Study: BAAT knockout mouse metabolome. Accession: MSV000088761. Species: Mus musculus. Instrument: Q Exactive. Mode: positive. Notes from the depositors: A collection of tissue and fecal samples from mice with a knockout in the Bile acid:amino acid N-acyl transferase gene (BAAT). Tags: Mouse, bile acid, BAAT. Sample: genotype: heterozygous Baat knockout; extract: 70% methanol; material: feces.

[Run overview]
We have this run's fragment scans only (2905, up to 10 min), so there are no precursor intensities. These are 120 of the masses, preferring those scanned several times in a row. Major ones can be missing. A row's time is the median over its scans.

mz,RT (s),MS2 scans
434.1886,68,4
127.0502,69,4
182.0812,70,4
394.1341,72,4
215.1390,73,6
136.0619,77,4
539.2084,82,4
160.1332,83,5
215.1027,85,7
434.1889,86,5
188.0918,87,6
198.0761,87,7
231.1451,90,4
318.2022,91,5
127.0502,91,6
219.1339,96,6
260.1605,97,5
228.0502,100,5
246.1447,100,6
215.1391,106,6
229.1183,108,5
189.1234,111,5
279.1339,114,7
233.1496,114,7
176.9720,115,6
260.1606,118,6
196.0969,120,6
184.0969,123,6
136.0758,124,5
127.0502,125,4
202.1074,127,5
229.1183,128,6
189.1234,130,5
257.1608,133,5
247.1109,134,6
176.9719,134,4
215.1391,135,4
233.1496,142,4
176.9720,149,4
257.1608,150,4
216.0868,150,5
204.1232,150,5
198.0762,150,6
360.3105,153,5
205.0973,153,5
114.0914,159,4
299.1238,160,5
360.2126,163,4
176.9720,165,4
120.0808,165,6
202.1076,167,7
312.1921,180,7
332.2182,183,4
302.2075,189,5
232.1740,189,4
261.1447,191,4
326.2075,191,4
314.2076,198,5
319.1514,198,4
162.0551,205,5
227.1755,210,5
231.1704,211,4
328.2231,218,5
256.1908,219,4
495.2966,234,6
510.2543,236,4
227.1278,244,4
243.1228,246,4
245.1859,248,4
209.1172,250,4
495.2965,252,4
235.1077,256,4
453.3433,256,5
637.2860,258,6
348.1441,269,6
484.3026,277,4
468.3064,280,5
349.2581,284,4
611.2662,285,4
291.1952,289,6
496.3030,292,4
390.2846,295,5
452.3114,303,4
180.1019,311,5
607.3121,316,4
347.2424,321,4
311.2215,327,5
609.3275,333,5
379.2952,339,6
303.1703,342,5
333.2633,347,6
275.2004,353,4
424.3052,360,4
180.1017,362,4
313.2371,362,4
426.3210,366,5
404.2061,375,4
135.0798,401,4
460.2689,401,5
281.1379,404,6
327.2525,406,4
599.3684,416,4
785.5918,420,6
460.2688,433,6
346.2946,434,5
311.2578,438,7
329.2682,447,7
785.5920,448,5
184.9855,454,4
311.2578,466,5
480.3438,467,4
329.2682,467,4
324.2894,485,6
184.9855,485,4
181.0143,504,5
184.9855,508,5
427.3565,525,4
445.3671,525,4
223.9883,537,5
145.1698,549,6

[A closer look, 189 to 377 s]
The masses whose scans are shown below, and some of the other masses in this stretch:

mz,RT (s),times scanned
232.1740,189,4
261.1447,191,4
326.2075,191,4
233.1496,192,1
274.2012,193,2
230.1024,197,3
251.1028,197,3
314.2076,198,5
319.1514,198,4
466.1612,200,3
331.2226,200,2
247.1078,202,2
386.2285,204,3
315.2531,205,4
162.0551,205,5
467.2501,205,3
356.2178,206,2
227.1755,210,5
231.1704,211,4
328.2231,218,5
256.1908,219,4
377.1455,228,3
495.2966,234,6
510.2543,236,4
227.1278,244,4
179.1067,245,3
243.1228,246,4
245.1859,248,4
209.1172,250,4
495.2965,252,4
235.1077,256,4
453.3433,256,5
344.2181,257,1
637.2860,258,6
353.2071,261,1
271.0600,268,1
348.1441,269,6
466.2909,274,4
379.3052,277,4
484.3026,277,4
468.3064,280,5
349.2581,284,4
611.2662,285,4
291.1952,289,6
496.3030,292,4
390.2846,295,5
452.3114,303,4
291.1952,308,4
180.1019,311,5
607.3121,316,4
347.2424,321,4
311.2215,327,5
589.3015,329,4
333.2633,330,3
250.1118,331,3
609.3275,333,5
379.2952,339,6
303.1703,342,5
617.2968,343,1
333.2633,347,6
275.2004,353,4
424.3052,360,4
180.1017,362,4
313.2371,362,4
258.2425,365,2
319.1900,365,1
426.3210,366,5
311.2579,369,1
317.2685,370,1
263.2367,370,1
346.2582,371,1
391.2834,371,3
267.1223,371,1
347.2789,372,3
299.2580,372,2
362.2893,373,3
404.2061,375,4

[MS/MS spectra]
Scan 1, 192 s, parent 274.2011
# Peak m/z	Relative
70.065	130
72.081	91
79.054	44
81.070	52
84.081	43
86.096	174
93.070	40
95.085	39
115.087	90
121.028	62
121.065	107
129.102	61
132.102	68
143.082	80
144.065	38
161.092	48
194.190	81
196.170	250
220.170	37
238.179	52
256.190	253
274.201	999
Ion C14H28NO4+, likely [M+H]+ of C14H27NO4; structure open. (p = 0.86).
Assigned peaks:
m/z 70.065 C4H8N+
m/z 72.081 C4H10N+
m/z 79.054 C6H7+
m/z 81.070 C6H9+
m/z 84.081 C5H10N+
m/z 86.096 C5H12N+
m/z 93.070 C7H9+
m/z 95.085 C7H11+
m/z 121.028 C7H5O2+
m/z 121.065 C8H9O+
m/z 132.102 C6H14NO2+
m/z 144.065 C6H10NO3+
m/z 194.190 C13H24N+
m/z 196.170 C12H22NO+
m/z 220.170 C14H22NO+
m/z 238.179 C14H24NO2+
m/z 256.190 C14H26NO3+
m/z 274.201 precursor

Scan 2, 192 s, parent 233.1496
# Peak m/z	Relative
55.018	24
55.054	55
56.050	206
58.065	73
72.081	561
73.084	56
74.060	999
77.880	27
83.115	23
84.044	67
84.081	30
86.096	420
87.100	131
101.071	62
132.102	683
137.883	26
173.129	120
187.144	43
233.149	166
Ion C10H21N2O4+, likely [M+H]+ of C10H20N2O4; structure open. (p = 0.98).
Possible structures for C10H20N2O4 [M+H]+ (probability):
COC(=O)C(NC(=O)C(N)C(C)O)C(C)C (in silico) 23%
none of these 77%
Assigned peaks:
m/z 55.054 C4H7+
m/z 56.050 C3H6N+
m/z 58.065 C3H8N+
m/z 72.081 C4H10N+
m/z 74.060 C3H8NO+
m/z 84.044 C4H6NO+
m/z 86.096 C5H12N+
m/z 101.071 C4H9N2O+
m/z 132.102 C6H14NO2+
m/z 173.129 C8H17N2O2+
m/z 187.144 C9H19N2O2+
m/z 233.149 precursor

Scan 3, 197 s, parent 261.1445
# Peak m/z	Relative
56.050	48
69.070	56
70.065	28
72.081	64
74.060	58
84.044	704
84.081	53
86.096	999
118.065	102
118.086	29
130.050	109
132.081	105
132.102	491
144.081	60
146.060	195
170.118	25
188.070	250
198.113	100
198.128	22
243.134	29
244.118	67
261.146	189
C11H20N2O5, [M+H]+: gamma-Glutamylleucine or an isomer (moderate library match). CC(C)CC(NC(=O)CCC(N)C(=O)O)C(=O)O.
Assigned peaks:
m/z 56.050 C3H6N+
m/z 84.044 C4H6NO+
m/z 86.096 C5H12N+
m/z 130.050 C5H8NO3+
m/z 132.102 C6H14NO2+
m/z 170.118 C9H16NO2+
m/z 198.113 C10H16NO3+
m/z 243.134 C11H19N2O4+
m/z 244.118 C11H18NO5+
m/z 261.146 precursor

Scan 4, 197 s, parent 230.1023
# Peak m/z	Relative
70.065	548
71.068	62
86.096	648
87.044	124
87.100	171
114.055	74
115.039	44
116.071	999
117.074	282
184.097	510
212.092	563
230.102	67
Ion C10H16NO5+, likely [M+H]+ of C10H15NO5; structure open. (p = 0.99).
Possible structures for C10H15NO5 [M+H]+ (probability):
1-(4-carboxybutanoyl)pyrrolidine-2-carboxylic acid, O=C(O)CCCC(=O)N1CCCC1C(=O)O 16%
CC(CC(=O)O)C(=O)N1CCCC1C(=O)O 16%
1-[(3R)-3-carboxybutanoyl]pyrrolidine-2-carboxylic acid, CC(CC(=O)N1CCCC1C(=O)O)C(=O)O 16%
none of these 52%
Assigned peaks:
m/z 70.065 C4H8N+
m/z 86.096 C5H12N+
m/z 87.044 C4H7O2+
m/z 114.055 C5H8NO2+
m/z 115.039 C5H7O3+
m/z 116.071 C5H10NO2+
m/z 184.097 C9H14NO3+
m/z 212.092 C10H14NO4+
m/z 230.102 precursor

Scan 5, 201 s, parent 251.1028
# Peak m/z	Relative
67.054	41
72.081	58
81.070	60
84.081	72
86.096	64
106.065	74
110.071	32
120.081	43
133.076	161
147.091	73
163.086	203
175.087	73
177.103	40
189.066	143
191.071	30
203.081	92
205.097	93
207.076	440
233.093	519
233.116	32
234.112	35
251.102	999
The ion is C12H15N2O4+. (p = 1.00).
Assigned peaks:
m/z 67.054 C5H7+
m/z 72.081 C4H10N+
m/z 81.070 C6H9+
m/z 84.081 C5H10N+
m/z 106.065 C7H8N+
m/z 120.081 C8H10N+
m/z 133.076 C8H9N2+
m/z 147.091 C9H11N2+
m/z 163.086 C9H11N2O+
m/z 175.087 C10H11N2O+
m/z 177.103 C10H13N2O+
m/z 189.066 C10H9N2O2+
m/z 203.081 C11H11N2O2+
m/z 205.097 C11H13N2O2+
m/z 207.076 C10H11N2O3+
m/z 233.093 C12H13N2O3+
m/z 251.102 precursor

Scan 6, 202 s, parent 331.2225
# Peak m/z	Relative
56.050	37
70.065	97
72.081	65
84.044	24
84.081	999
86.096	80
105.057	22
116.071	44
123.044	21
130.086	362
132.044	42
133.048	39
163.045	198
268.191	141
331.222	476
Ion C16H31N2O5+, likely [M+H]+ of C16H30N2O5; structure open. (p = 0.94). Class: Carboxylic acids and derivatives.
Possible structures for C16H30N2O5 [M+H]+ (probability):
NC(CCCCNC(=O)CCCCCCCCC(=O)O)C(=O)O (in silico) 12%
NCCCCC(NC(=O)CCCCCCCCC(=O)O)C(=O)O (in silico) 7%
none of these 81%
Assigned peaks:
m/z 70.065 C4H8N+
m/z 72.081 C4H10N+
m/z 84.081 C5H10N+
m/z 86.096 C5H12N+
m/z 116.071 C5H10NO2+
m/z 130.086 C6H12NO2+
m/z 132.044 C8H6NO+
m/z 268.191 C15H26NO3+
m/z 331.222 precursor

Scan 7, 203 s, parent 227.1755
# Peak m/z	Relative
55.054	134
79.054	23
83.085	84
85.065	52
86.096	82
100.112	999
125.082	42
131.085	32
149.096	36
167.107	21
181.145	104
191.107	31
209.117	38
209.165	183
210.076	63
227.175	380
The ion is C12H23N2O2+. (p = 1.00).
Assigned peaks:
m/z 55.054 C4H7+
m/z 83.085 C6H11+
m/z 85.065 C5H9O+
m/z 86.096 C5H12N+
m/z 100.112 C6H14N+
m/z 209.165 C12H21N2O+
m/z 227.175 precursor

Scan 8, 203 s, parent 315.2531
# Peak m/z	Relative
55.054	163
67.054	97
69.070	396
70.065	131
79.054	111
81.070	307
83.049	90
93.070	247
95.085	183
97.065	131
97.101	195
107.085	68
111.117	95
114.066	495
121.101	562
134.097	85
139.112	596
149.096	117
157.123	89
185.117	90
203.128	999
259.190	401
C18H34O4, seen as [M+H]+. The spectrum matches Dibutyl sebacate, CCCCOC(=O)CCCCCCCCC(=O)OCCCC (MSI level 2).
Assigned peaks:
m/z 55.054 C4H7+
m/z 67.054 C5H7+
m/z 69.070 C5H9+
m/z 79.054 C6H7+
m/z 81.070 C6H9+
m/z 83.049 C5H7O+
m/z 93.070 C7H9+
m/z 95.085 C7H11+
m/z 97.065 C6H9O+
m/z 97.101 C7H13+
m/z 107.085 C8H11+
m/z 111.117 C8H15+
m/z 121.101 C9H13+
m/z 139.112 C9H15O+
m/z 149.096 C10H13O+
m/z 157.123 C9H17O2+
m/z 185.117 C10H17O3+
m/z 203.128 C10H19O4+
m/z 259.190 C14H27O4+

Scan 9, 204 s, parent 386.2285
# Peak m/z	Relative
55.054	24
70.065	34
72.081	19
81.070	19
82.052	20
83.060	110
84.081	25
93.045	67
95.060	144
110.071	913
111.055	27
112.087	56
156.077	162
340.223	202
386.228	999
Level 3: related to the [M+H]+ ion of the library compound, CCCCCC(C)NC(Cc1cnc[nH]1)C(=O)O, with +C5H8O4 (+132.0423 Da). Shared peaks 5, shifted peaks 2. Likely C18H31N3O6, observed as [M+H]+. The formula is firmer than the structure.
Assigned peaks:
m/z 83.060 C4H7N2+
m/z 93.045 C5H5N2+
m/z 95.060 C5H7N2+
m/z 110.071 C5H8N3+
m/z 112.087 C5H10N3+
m/z 156.077 C6H10N3O2+
m/z 340.223 C17H30N3O4+
m/z 386.228 precursor

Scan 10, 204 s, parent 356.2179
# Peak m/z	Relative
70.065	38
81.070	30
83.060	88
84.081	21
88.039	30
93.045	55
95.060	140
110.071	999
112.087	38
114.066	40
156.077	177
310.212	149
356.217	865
Ion C17H30N3O5+, likely [M+H]+ of C17H29N3O5; structure open. (p = 0.88). Class: Carboxylic acids and derivatives.
Assigned peaks:
m/z 83.060 C4H7N2+
m/z 93.045 C5H5N2+
m/z 95.060 C5H7N2+
m/z 110.071 C5H8N3+
m/z 114.066 C4H8N3O+
m/z 156.077 C6H10N3O2+
m/z 310.212 C16H28N3O3+
m/z 356.217 precursor

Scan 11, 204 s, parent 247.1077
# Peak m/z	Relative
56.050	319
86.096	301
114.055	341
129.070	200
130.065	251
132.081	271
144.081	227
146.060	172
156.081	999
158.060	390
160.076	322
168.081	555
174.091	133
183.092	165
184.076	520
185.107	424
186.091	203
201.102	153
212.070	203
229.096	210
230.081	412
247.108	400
Best formula C13H14N2O3 as [M+H]+; not identified further.
Assigned peaks:
m/z 56.050 C3H6N+
m/z 114.055 C5H8NO2+
m/z 129.070 C10H9+
m/z 130.065 C9H8N+
m/z 132.081 C9H10N+
m/z 144.081 C10H10N+
m/z 146.060 C9H8NO+
m/z 156.081 C11H10N+
m/z 158.060 C10H8NO+
m/z 160.076 C10H10NO+
m/z 168.081 C12H10N+
m/z 174.091 C11H12NO+
m/z 183.092 C12H11N2+
m/z 184.076 C12H10NO+
m/z 185.107 C12H13N2+
m/z 186.091 C12H12NO+
m/z 201.102 C12H13N2O+
m/z 212.070 C13H10NO2+
m/z 229.096 C13H13N2O2+
m/z 230.081 C13H12NO3+
m/z 247.108 precursor

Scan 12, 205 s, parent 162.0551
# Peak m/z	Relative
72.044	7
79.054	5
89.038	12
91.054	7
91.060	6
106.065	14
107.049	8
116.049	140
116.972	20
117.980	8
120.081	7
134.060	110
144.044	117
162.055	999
Ion C9H8NO2+, likely [M+H]+ of C9H7NO2; structure open. (p = 0.96). Class: Quinolines and derivatives.
Possible structures for C9H7NO2 [M+H]+ (probability):
Quinoline-4,8-diol, Oc1ccnc2c(O)cccc12 6%
quinoline-2,6-diol, Oc1ccc2nc(O)ccc2c1 5%
1,5-isoquinolinediol, O=c1[nH]ccc2c(O)cccc12 4%
4,6-Dihydroxyquinoline, O=c1cc[nH]c2ccc(O)cc12 4%
none of these 81%
Assigned peaks:
m/z 89.038 C7H5+
m/z 91.054 C7H7+
m/z 106.065 C7H8N+
m/z 107.049 C7H7O+
m/z 116.049 C8H6N+
m/z 134.060 C8H8NO+
m/z 144.044 C9H6NO+
m/z 162.055 precursor

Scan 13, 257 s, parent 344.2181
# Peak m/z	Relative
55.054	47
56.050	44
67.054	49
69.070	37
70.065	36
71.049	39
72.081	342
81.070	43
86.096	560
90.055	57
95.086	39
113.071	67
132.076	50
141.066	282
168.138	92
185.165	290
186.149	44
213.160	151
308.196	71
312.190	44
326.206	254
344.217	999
Ion C16H30N3O5+, likely [M+H]+ of C16H29N3O5; structure open. (p = 0.71).
Assigned peaks:
m/z 55.054 C4H7+
m/z 56.050 C3H6N+
m/z 67.054 C5H7+
m/z 69.070 C5H9+
m/z 70.065 C4H8N+
m/z 71.049 C4H7O+
m/z 72.081 C4H10N+
m/z 81.070 C6H9+
m/z 86.096 C5H12N+
m/z 90.055 C3H8NO2+
m/z 95.086 C7H11+
m/z 113.071 C5H9N2O+
m/z 132.076 C4H10N3O2+
m/z 141.066 C6H9N2O2+
m/z 168.138 C10H18NO+
m/z 185.165 C10H21N2O+
m/z 186.149 C10H20NO2+
m/z 213.160 C11H21N2O2+
m/z 308.196 C16H26N3O3+
m/z 326.206 C16H28N3O4+
m/z 344.217 precursor

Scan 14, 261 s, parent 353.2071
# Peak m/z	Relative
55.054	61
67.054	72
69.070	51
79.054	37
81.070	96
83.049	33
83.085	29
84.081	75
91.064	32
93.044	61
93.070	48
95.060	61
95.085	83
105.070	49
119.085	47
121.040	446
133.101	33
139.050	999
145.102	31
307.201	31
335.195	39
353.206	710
Formula C18H28N2O5 ([M+H]+), rings plus double bonds: 6. No structure assigned.
Assigned peaks:
m/z 55.054 C4H7+
m/z 67.054 C5H7+
m/z 69.070 C5H9+
m/z 81.070 C6H9+
m/z 84.081 C5H10N+
m/z 93.044 C5H5N2+
m/z 93.070 C7H9+
m/z 95.060 C5H7N2+
m/z 95.085 C7H11+
m/z 105.070 C8H9+
m/z 119.085 C9H11+
m/z 121.040 C6H5N2O+
m/z 139.050 C6H7N2O2+
m/z 353.206 precursor

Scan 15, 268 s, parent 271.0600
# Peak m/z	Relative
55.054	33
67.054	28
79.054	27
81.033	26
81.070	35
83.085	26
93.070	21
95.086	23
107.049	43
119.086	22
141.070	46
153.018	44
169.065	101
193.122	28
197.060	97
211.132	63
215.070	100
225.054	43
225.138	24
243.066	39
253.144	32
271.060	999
The ion is C15H11O5+. (p = 1.00).
Assigned peaks:
m/z 81.033 C5H5O+
m/z 107.049 C7H7O+
m/z 141.070 C11H9+
m/z 153.018 C7H5O4+
m/z 169.065 C12H9O+
m/z 197.060 C13H9O2+
m/z 215.070 C13H11O3+
m/z 225.054 C14H9O3+
m/z 243.066 C14H11O4+
m/z 271.060 precursor

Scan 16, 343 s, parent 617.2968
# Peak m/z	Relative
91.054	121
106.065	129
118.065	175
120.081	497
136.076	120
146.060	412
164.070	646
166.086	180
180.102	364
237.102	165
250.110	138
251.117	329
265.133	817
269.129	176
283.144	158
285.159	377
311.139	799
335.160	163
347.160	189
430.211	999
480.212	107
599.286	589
Ion C34H41N4O7+, likely [M+H]+ of C34H40N4O7; structure open. (p = 0.98).
Possible structures for C34H40N4O7 [M+H]+ (probability):
C=CC1=C(C)C(Cc2[nH]c(C3c4[nH]c(Cc5[nH]c(C=O)c(C)c5CC)c(C)c4C(O)C3C(=O)O)c(CCC(=O)O)c2C)NC1=O (in silico) 18%
none of these 82%
Assigned peaks:
m/z 91.054 C7H7+
m/z 106.065 C7H8N+
m/z 118.065 C8H8N+
m/z 120.081 C8H10N+
m/z 136.076 C8H10NO+
m/z 146.060 C9H8NO+
m/z 164.070 C9H10NO2+
m/z 166.086 C9H12NO2+
m/z 180.102 C10H14NO2+
m/z 237.102 C15H13N2O+
m/z 250.110 C16H14N2O+•
m/z 251.117 C16H15N2O+
m/z 265.133 C17H17N2O+
m/z 269.129 C16H17N2O2+
m/z 283.144 C17H19N2O2+
m/z 285.159 C17H21N2O2+
m/z 311.139 C18H19N2O3+
m/z 335.160 C17H23N2O5+
m/z 347.160 C18H23N2O5+
m/z 430.211 C26H28N3O3+
m/z 480.212 C26H30N3O6+
m/z 599.286 C34H39N4O6+

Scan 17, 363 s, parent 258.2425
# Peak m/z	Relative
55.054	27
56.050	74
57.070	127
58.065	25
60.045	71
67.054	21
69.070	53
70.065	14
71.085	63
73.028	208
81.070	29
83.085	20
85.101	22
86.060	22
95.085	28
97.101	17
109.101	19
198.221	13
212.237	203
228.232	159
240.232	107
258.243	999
The ion is C15H32NO2+. (p = 1.00).
Assigned peaks:
m/z 55.054 C4H7+
m/z 56.050 C3H6N+
m/z 57.070 C4H9+
m/z 58.065 C3H8N+
m/z 60.045 C2H6NO+
m/z 67.054 C5H7+
m/z 69.070 C5H9+
m/z 70.065 C4H8N+
m/z 71.085 C5H11+
m/z 73.028 C3H5O2+
m/z 81.070 C6H9+
m/z 83.085 C6H11+
m/z 85.101 C6H13+
m/z 86.060 C4H8NO+
m/z 95.085 C7H11+
m/z 97.101 C7H13+
m/z 109.101 C8H13+
m/z 198.221 C13H28N+
m/z 212.237 C14H30N+
m/z 228.232 C14H30NO+
m/z 240.232 C15H30NO+
m/z 258.243 precursor

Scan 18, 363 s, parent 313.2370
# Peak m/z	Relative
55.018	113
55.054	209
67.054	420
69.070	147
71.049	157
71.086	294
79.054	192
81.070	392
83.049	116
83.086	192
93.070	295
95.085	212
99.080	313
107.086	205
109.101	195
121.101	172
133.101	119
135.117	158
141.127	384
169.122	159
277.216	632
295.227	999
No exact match. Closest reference: FA 18:3;O ([M+H]+ 295.2268), shifted by +18.0106 (+H2O). 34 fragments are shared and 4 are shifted. Ion formula C18H33O4+. Probably water added: a hydrated form, or a less dehydrated ion of the same compound; the site is not known. The scaffold is a hypothesis.
Assigned peaks:
m/z 55.054 C4H7+
m/z 67.054 C5H7+
m/z 69.070 C5H9+
m/z 71.049 C4H7O+
m/z 71.086 C5H11+
m/z 79.054 C6H7+
m/z 81.070 C6H9+
m/z 83.049 C5H7O+
m/z 83.086 C6H11+
m/z 93.070 C7H9+
m/z 95.085 C7H11+
m/z 99.080 C6H11O+
m/z 107.086 C8H11+
m/z 109.101 C8H13+
m/z 121.101 C9H13+
m/z 133.101 C10H13+
m/z 135.117 C10H15+
m/z 141.127 C9H17O+
m/z 169.122 C10H17O2+
m/z 277.216 C18H29O2+
m/z 295.227 C18H31O3+

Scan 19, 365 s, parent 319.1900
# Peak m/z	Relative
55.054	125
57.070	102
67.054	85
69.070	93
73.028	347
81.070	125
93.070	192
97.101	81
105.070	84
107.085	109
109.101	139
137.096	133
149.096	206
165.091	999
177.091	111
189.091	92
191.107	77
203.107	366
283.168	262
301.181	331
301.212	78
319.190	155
The ion is C19H27O4+. (p = 1.00).
Assigned peaks:
m/z 55.054 C4H7+
m/z 57.070 C4H9+
m/z 67.054 C5H7+
m/z 69.070 C5H9+
m/z 73.028 C3H5O2+
m/z 81.070 C6H9+
m/z 93.070 C7H9+
m/z 97.101 C7H13+
m/z 105.070 C8H9+
m/z 107.085 C8H11+
m/z 109.101 C8H13+
m/z 137.096 C9H13O+
m/z 149.096 C10H13O+
m/z 165.091 C10H13O2+
m/z 177.091 C11H13O2+
m/z 189.091 C12H13O2+
m/z 191.107 C12H15O2+
m/z 203.107 C13H15O2+
m/z 283.168 C19H23O2+
m/z 301.181 C19H25O3+
m/z 319.190 precursor

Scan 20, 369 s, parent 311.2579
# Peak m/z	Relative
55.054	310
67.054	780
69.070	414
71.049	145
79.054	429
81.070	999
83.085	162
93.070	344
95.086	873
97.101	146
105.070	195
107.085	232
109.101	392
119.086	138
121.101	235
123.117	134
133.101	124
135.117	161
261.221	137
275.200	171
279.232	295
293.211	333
The ion is C19H35O3+. (p = 1.00).
Assigned peaks:
m/z 55.054 C4H7+
m/z 67.054 C5H7+
m/z 69.070 C5H9+
m/z 71.049 C4H7O+
m/z 79.054 C6H7+
m/z 81.070 C6H9+
m/z 83.085 C6H11+
m/z 93.070 C7H9+
m/z 95.086 C7H11+
m/z 97.101 C7H13+
m/z 105.070 C8H9+
m/z 107.085 C8H11+
m/z 109.101 C8H13+
m/z 119.086 C9H11+
m/z 121.101 C9H13+
m/z 123.117 C9H15+
m/z 133.101 C10H13+
m/z 135.117 C10H15+
m/z 261.221 C18H29O+
m/z 279.232 C18H31O2+

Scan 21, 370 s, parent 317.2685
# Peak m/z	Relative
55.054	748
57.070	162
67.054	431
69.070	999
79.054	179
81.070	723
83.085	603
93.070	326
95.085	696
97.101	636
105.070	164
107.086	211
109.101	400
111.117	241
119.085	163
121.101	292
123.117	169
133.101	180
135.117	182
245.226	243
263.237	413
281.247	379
Level 3: C18H36O4 | [M+H]+ | 9,10-Dihydroxystearic acid or isomer | CCCCCCCCC(O)C(O)CCCCCCCC(=O)O Branching and double-bond position are not determined by this spectrum.
Assigned peaks:
m/z 55.054 C4H7+
m/z 57.070 C4H9+
m/z 67.054 C5H7+
m/z 69.070 C5H9+
m/z 81.070 C6H9+
m/z 83.085 C6H11+
m/z 95.085 C7H11+
m/z 97.101 C7H13+
m/z 109.101 C8H13+
m/z 263.237 C18H31O+

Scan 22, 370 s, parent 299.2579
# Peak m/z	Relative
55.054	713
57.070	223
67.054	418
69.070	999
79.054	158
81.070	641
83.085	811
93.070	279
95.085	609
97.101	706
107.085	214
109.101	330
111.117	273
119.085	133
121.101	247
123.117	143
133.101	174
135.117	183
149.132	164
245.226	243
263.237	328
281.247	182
Appears at about the same time as scan 21, and the two masses fit one molecule, C18H36O4, as [M+H]+ there and [M+H-H2O]+ here. So this ion is probably C18H35O3+.
Assigned peaks:
m/z 55.054 C4H7+
m/z 57.070 C4H9+
m/z 67.054 C5H7+
m/z 69.070 C5H9+
m/z 79.054 C6H7+
m/z 81.070 C6H9+
m/z 83.085 C6H11+
m/z 93.070 C7H9+
m/z 95.085 C7H11+
m/z 97.101 C7H13+
m/z 107.085 C8H11+
m/z 109.101 C8H13+
m/z 111.117 C8H15+
m/z 119.085 C9H11+
m/z 121.101 C9H13+
m/z 123.117 C9H15+
m/z 133.101 C10H13+
m/z 135.117 C10H15+
m/z 149.132 C11H17+
m/z 245.226 C18H29+
m/z 263.237 C18H31O+
m/z 281.247 C18H33O2+

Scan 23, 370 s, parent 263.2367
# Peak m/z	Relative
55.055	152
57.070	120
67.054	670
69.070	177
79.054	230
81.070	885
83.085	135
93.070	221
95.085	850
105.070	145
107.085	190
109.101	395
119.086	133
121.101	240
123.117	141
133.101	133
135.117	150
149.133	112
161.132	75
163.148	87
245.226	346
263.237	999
The ion is C18H31O+. (p = 1.00). Class: Fatty Acyls.
Assigned peaks:
m/z 55.055 C4H7+
m/z 57.070 C4H9+
m/z 67.054 C5H7+
m/z 69.070 C5H9+
m/z 79.054 C6H7+
m/z 81.070 C6H9+
m/z 83.085 C6H11+
m/z 93.070 C7H9+
m/z 95.085 C7H11+
m/z 105.070 C8H9+
m/z 107.085 C8H11+
m/z 109.101 C8H13+
m/z 119.086 C9H11+
m/z 121.101 C9H13+
m/z 123.117 C9H15+
m/z 133.101 C10H13+
m/z 135.117 C10H15+
m/z 149.133 C11H17+
m/z 161.132 C12H17+
m/z 163.148 C12H19+
m/z 245.226 C18H29+
m/z 263.237 precursor

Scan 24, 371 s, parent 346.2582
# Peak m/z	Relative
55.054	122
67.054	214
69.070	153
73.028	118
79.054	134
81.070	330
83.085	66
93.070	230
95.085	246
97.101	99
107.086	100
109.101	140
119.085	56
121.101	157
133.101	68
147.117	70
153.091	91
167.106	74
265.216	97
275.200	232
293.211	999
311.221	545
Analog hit: alprostadil | CCCCCC(O)C=CC1C(O)CC(=O)C1CCCCCCC(=O)O | [M+NH4]+ | delta -26.0157 | -C2H2. 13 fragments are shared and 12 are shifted. That gives C18H32O5 ([M+NH4]+). The formula is firmer than the structure.
Assigned peaks:
m/z 55.054 C4H7+
m/z 67.054 C5H7+
m/z 69.070 C5H9+
m/z 79.054 C6H7+
m/z 81.070 C6H9+
m/z 83.085 C6H11+
m/z 93.070 C7H9+
m/z 95.085 C7H11+
m/z 97.101 C7H13+
m/z 107.086 C8H11+
m/z 109.101 C8H13+
m/z 119.085 C9H11+
m/z 121.101 C9H13+
m/z 133.101 C10H13+
m/z 147.117 C11H15+
m/z 265.216 C17H29O2+
m/z 275.200 C18H27O2+
m/z 293.211 C18H29O3+
m/z 311.221 C18H31O4+

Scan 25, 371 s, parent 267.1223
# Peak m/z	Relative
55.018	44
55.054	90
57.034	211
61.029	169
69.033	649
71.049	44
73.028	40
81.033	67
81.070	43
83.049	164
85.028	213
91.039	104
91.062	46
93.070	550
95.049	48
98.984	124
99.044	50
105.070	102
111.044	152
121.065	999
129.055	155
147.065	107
The ion is C14H19O5+. (p = 1.00).
Possible structures for C14H20O6 [M+H-H2O]+ (probability):
Cc1ccc(C2OC(CO)C(O)C(C(O)CO)O2)cc1 6%
Cc1ccc(C2OCC(O)C(C(O)C(O)CO)O2)cc1 6%
none of these 88%
Assigned peaks:
m/z 55.018 C3H3O+
m/z 55.054 C4H7+
m/z 57.034 C3H5O+
m/z 61.029 C2H5O2+
m/z 69.033 C4H5O+
m/z 71.049 C4H7O+
m/z 81.033 C5H5O+
m/z 81.070 C6H9+
m/z 83.049 C5H7O+
m/z 85.028 C4H5O2+
m/z 91.039 C3H7O3+
m/z 93.070 C7H9+
m/z 95.049 C6H7O+
m/z 99.044 C5H7O2+
m/z 105.070 C8H9+
m/z 111.044 C6H7O2+
m/z 121.065 C8H9O+
m/z 129.055 C6H9O3+
m/z 147.065 C6H11O4+

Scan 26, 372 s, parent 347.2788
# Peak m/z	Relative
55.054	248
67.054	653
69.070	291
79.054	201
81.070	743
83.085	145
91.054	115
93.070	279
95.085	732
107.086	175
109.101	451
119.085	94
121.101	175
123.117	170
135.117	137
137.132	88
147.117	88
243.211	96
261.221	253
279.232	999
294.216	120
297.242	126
Ion C19H39O5+, likely [M+H]+ of C19H38O5; structure open. (p = 0.97). Class: Fatty Acyls.
Assigned peaks:
m/z 55.054 C4H7+
m/z 67.054 C5H7+
m/z 69.070 C5H9+
m/z 79.054 C6H7+
m/z 81.070 C6H9+
m/z 83.085 C6H11+
m/z 91.054 C7H7+
m/z 93.070 C7H9+
m/z 95.085 C7H11+
m/z 107.086 C8H11+
m/z 109.101 C8H13+
m/z 119.085 C9H11+
m/z 121.101 C9H13+
m/z 123.117 C9H15+
m/z 135.117 C10H15+
m/z 137.132 C10H17+
m/z 147.117 C11H15+
m/z 243.211 C18H27+
m/z 261.221 C18H29O+
m/z 279.232 C18H31O2+
m/z 297.242 C18H33O3+

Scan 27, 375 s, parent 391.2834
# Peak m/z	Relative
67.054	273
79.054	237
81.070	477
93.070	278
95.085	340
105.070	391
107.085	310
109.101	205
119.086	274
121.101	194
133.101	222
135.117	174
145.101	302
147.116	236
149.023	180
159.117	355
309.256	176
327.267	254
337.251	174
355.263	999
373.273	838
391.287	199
Ion C24H39O4+, likely [M+H]+ of C24H38O4; structure open. (p = 0.78). Class: Steroids and steroid derivatives.
Possible structures for C24H38O4 [M+H]+ (probability):
CC(CCC(=O)O)C1CCC2C3CC(=O)C4CC(O)CCC4(C)C3CCC12C 9%
3beta,7beta-Dihydroxychol-5-en-24-oic Acid, CC(CCC(=O)O)C1CCC2C3C(O)C=C4CC(O)CCC4(C)C3CCC12C 5%
none of these 86%
Assigned peaks:
m/z 67.054 C5H7+
m/z 79.054 C6H7+
m/z 81.070 C6H9+
m/z 93.070 C7H9+
m/z 95.085 C7H11+
m/z 105.070 C8H9+
m/z 107.085 C8H11+
m/z 109.101 C8H13+
m/z 119.086 C9H11+
m/z 121.101 C9H13+
m/z 133.101 C10H13+
m/z 135.117 C10H15+
m/z 145.101 C11H13+
m/z 147.116 C11H15+
m/z 149.023 C8H5O3+
m/z 159.117 C12H15+
m/z 327.267 C23H35O+
m/z 355.263 C24H35O2+
m/z 373.273 C24H37O3+
m/z 391.287 precursor

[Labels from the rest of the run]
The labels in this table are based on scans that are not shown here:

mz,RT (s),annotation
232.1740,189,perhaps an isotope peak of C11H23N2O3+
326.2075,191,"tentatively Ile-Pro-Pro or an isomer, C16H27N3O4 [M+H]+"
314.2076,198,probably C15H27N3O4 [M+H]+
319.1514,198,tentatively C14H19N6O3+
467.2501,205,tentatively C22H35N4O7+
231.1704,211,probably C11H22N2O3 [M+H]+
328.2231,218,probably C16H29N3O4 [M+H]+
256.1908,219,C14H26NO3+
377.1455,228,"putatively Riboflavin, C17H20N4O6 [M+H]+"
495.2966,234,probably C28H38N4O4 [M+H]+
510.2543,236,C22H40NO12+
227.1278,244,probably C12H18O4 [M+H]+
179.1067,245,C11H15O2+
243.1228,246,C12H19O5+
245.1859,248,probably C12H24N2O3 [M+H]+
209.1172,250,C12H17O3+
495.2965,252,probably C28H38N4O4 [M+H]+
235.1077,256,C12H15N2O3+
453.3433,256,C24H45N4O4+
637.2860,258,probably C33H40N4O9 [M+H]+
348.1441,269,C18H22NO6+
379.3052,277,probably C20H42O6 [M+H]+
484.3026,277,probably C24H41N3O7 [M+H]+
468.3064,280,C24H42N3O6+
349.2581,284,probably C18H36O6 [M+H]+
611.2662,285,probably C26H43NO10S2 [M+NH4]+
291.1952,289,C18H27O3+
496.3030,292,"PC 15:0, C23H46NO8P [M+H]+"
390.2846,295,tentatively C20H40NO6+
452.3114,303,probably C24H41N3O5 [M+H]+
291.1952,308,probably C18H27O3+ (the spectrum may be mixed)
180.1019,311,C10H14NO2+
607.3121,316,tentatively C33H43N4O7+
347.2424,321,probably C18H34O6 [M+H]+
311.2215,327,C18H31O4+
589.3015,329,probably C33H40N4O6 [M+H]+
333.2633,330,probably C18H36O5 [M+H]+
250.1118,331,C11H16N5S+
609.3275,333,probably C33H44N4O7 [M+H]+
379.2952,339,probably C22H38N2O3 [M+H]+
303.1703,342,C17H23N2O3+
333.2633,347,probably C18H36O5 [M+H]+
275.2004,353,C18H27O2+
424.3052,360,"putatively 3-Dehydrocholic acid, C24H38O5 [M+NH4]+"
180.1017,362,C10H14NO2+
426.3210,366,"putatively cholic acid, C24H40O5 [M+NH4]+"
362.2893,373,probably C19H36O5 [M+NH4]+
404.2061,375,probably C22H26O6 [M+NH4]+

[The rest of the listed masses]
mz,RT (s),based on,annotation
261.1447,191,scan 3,"tentatively gamma-Glutamylleucine or an isomer, C11H20N2O5 [M+H]+"
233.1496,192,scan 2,probably C10H20N2O4 [M+H]+
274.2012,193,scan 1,probably C14H27NO4 [M+H]+
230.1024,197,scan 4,probably C10H15NO5 [M+H]+
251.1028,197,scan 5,C12H15N2O4+
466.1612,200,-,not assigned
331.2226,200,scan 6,probably C16H30N2O5 [M+H]+
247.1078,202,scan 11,probably C13H14N2O3 [M+H]+
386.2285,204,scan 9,probably C18H31N3O6 [M+H]+
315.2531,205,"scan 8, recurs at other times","putatively Dibutyl sebacate, C18H34O4 [M+H]+, usually a lab contaminant (perhaps background, or a peak's tail)"
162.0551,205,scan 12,probably C9H7NO2 [M+H]+
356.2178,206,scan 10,probably C17H29N3O5 [M+H]+
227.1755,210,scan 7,C12H23N2O2+
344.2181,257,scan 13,probably C16H29N3O5 [M+H]+
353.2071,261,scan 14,probably C18H28N2O5 [M+H]+
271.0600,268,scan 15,C15H11O5+
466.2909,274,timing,probably [M+H-H2O]+ of the molecule that gives 484.3026 (C24H41N3O7)
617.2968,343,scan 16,probably C34H40N4O7 [M+H]+
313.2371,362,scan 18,C18H33O4+
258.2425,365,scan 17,C15H32NO2+
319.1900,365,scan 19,C19H27O4+
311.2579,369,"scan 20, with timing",probably [M+H-2H2O]+ of the molecule that gives 347.2789 (C19H38O5)
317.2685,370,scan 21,"tentatively 9,10-Dihydroxystearic acid or an isomer, C18H36O4 [M+H]+"
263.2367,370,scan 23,C18H31O+
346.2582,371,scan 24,probably C18H32O5 [M+NH4]+
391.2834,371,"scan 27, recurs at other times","probably C24H38O4 [M+H]+ (perhaps background, or a peak's tail)"
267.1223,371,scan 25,C14H19O5+
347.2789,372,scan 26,probably C19H38O5 [M+H]+
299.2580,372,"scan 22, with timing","probably [M+H-H2O]+ of the molecule that gives 317.2685 (tentatively 9,10-Dihydroxystearic acid or an isomer)"

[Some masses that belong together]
- At 277 s, 2 masses probably come from one molecule, C24H41N3O7: 484.3026 [M+H]+ and 466.2909 [M+H-H2O]+.
- At 370 s, 2 masses probably come from one molecule, tentatively 9,10-Dihydroxystearic acid or an isomer (C18H36O4): 317.2685 [M+H]+ and 299.2580 [M+H-H2O]+.
- At 372 s, 2 masses probably come from one molecule, C19H38O5: 347.2789 [M+H]+ and 311.2579 [M+H-2H2O]+.